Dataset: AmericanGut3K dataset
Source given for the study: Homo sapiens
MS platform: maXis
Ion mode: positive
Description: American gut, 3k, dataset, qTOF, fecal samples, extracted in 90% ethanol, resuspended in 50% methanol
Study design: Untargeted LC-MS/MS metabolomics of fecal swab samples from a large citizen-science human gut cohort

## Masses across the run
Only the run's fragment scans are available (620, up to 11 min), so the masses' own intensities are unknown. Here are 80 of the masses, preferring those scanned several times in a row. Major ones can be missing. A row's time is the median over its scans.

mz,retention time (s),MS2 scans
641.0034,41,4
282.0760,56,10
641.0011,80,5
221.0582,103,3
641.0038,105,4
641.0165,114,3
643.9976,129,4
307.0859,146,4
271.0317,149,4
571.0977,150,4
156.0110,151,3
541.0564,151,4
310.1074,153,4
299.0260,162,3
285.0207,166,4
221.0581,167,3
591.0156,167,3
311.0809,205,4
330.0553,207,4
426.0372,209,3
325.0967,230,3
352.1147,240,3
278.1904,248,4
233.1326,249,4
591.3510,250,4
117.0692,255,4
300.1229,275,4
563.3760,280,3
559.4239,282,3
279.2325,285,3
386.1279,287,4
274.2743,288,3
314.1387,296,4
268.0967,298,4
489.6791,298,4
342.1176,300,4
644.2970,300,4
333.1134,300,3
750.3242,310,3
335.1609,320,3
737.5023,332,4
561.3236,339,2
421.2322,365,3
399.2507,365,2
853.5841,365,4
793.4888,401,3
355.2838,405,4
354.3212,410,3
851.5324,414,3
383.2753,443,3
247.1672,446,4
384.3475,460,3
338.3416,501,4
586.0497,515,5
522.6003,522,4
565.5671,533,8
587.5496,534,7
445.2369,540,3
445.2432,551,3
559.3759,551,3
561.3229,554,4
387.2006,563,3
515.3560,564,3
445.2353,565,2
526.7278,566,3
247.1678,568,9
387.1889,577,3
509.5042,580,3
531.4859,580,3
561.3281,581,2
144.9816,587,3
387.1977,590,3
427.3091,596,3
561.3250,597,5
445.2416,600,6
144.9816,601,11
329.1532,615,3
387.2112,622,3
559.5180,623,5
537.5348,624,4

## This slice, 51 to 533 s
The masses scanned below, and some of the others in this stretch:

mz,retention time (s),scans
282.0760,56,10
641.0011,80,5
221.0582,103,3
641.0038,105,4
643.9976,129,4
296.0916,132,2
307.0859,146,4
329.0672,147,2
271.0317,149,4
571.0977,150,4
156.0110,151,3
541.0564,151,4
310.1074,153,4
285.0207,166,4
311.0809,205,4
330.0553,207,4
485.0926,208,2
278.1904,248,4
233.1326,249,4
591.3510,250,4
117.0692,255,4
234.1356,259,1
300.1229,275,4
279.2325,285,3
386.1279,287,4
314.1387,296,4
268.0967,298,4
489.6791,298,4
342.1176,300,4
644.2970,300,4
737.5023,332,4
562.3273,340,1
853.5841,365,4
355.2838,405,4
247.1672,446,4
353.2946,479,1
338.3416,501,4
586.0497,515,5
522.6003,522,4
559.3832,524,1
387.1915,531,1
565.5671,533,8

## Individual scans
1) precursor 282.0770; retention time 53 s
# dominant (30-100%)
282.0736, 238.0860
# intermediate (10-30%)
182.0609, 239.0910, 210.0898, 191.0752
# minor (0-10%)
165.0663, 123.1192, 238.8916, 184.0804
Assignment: Composition C16H12NO4+; not identified further. A better scan would help confirm this.

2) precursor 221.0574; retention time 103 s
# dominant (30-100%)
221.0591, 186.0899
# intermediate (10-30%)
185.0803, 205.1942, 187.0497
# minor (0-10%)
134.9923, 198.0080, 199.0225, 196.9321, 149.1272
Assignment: Composition C10H10ClN4+; not identified further. A better scan would help confirm this.

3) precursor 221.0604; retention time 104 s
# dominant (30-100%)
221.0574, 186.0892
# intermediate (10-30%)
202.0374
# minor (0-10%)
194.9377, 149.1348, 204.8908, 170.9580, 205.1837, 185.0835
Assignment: Ion C10H10ClN4+, likely [M+H]+ of C10H9ClN4; structure open. A better scan would help confirm this.
Ranked candidates for C10H9ClN4 [M+H]+: 23% 4-N-(6-chloropyridazin-3-yl)benzene-1,4-diamine, Nc1ccc(Nc2ccc(Cl)nn2)cc1; 3% 4-N-(5-chloropyrimidin-2-yl)benzene-1,4-diamine, Nc1ccc(Nc2ncc(Cl)cn2)cc1; 3% Nc1ccc(Nc2nccc(Cl)n2)cc1 (in silico); 71% not listed
Assigned peaks: 221.0574 = precursor; 186.0892 = C10H10N4+•

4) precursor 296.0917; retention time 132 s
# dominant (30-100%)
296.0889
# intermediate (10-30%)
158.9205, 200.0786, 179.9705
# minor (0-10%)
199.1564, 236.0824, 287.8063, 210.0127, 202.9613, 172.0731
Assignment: Tentative composition C17H14NO4+. A better scan would help confirm this.

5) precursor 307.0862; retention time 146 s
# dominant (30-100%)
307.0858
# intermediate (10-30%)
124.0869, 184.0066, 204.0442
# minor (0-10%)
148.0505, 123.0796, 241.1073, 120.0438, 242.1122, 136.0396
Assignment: [M+H]+ of C13H14N4O3S, probably Cc1cc(C)nc(NS(=O)(=O)c2ccc(NC=O)cc2)n1.
Ranked candidates for C13H14N4O3S [M+H]+: 70% Cc1cc(C)nc(NS(=O)(=O)c2ccc(NC=O)cc2)n1; 30% not listed
Assigned peaks: 307.0858 = precursor; 241.1073 = C13H13N4O+; 204.0442 = C6H10N3O3S+; 184.0066 = C7H6NO3S+ (piece *S(=O)(=O)c1ccc(NC=O)cc1); 148.0505 = C7H6N3O+; 136.0396 = C7H6NO2+; 124.0869 = C6H10N3+ (piece *Nc1nc(C)cc(C)n1); 123.0796 = C8H11O+; 120.0438 = C7H6NO+ (piece *c1ccc(NC=O)cc1)

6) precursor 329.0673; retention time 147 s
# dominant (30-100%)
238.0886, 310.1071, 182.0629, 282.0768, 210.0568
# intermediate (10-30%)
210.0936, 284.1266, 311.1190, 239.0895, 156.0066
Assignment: Elutes with scan 5, and the two masses fit one molecule, C13H14N4O3S, as [M+H]+ there and [M+Na]+ here. That would make the ion C13H14N4NaO3S+.
Assigned peaks: 182.0629 = C9H12NOS+

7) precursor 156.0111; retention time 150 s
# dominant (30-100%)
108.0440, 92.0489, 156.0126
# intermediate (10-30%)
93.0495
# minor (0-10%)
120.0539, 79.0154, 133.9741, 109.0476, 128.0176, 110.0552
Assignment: Formula candidates: C6H6NO2S+, score 0.93. Under C6H6NO2S+: fragments: 108.0440 C6H6NO+, 92.0489 C6H6N+. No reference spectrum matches.

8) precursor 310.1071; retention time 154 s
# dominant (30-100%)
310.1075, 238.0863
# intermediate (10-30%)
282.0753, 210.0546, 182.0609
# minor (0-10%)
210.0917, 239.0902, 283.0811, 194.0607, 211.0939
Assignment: Tentative composition C18H16NO4+.
Assigned peaks: 310.1075 = precursor; 282.0753 = C16H12NO4+; 238.0863 = C15H12NO2+; 210.0917 = C14H12NO+; 210.0546 = C13H8NO2+; 194.0607 = C13H8NO+

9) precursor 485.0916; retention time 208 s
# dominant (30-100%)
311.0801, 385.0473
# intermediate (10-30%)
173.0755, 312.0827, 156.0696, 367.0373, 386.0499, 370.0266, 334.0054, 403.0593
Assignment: Formula candidates: C14H22N4O13P+, score 0.20. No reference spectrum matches.

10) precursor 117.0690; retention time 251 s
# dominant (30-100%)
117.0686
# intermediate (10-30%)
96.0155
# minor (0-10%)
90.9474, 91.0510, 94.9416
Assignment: Composition C9H9+; not identified further. A better scan would help confirm this.

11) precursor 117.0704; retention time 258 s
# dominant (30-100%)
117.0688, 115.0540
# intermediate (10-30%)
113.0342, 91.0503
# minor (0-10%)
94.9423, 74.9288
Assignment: Tentative composition C9H9+.

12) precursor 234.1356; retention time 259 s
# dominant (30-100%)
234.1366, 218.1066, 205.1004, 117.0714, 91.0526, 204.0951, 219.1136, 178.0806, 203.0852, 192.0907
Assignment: Composition C18H17+; not identified further. The selected precursor is its M+1 isotope peak.

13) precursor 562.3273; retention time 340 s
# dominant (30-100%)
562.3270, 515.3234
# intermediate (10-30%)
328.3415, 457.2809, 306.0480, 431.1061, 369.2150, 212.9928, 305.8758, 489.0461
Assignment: Tentative composition C26H50NaO11+. The selected precursor is its M+1 isotope peak.

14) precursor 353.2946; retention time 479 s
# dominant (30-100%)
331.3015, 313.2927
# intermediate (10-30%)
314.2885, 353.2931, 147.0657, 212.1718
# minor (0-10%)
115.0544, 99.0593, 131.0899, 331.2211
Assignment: Small ions: 115.0544 C9H7+. No formula scored well. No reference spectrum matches.

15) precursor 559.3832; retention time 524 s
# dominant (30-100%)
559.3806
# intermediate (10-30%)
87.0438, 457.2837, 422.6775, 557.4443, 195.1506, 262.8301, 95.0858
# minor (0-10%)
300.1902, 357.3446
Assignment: Small ions: 95.0858 C7H11+, 87.0438 C4H7O2+. No formula scored well. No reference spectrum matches.

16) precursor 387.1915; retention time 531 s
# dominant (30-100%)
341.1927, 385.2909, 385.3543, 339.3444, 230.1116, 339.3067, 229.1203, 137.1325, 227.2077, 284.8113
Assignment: Tentative composition C21H27N2O5+.

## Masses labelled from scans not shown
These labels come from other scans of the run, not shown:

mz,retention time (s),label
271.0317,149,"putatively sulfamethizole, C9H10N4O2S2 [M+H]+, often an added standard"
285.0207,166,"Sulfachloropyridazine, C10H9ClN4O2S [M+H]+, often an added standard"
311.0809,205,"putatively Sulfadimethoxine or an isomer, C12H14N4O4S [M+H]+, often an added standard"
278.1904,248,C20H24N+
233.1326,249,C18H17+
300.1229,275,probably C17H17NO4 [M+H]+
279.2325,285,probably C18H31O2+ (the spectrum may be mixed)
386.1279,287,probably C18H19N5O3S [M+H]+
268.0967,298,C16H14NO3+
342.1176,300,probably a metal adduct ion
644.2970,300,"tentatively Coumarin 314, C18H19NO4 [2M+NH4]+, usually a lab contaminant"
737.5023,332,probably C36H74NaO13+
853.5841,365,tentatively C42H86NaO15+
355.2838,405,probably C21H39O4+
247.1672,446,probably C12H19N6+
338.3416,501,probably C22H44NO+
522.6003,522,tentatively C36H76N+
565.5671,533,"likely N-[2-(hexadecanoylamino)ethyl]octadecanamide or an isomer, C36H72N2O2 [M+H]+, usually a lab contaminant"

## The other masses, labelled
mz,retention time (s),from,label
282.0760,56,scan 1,probably C16H12NO4+
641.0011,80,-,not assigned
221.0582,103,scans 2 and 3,probably C10H9ClN4 [M+H]+
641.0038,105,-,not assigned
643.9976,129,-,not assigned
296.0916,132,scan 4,tentatively C17H14NO4+
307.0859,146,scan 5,"likely Cc1cc(C)nc(NS(=O)(=O)c2ccc(NC=O)cc2)n1, C13H14N4O3S [M+H]+"
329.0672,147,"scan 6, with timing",probably [M+Na]+ of the molecule that gives 307.0859 (likely Cc1cc(C)nc(NS(=O)(=O)c2ccc(NC=O)cc2)n1)
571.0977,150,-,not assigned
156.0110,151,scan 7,not assigned
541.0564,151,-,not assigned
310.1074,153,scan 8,tentatively C18H16NO4+
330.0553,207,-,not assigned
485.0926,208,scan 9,not assigned
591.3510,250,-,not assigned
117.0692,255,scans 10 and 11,probably C9H9+
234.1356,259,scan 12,perhaps an isotope peak of C18H17+
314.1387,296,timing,"probably [M+H]+ of the molecule that gives 644.2970 (tentatively Coumarin 314), usually a lab contaminant"
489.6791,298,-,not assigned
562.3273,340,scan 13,perhaps an isotope peak of C26H50NaO11+
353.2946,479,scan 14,not assigned
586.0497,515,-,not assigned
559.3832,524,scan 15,not assigned
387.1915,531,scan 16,tentatively C21H27N2O5+

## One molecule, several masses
- At 146 s, 2 masses probably come from one molecule, likely Cc1cc(C)nc(NS(=O)(=O)c2ccc(NC=O)cc2)n1 (C13H14N4O3S): 307.0859 [M+H]+ and 329.0672 [M+Na]+.
- At 300 s, 2 masses probably come from one molecule, tentatively Coumarin 314 (C18H19NO4), usually a lab contaminant: 644.2970 [2M+NH4]+ and 314.1387 [M+H]+.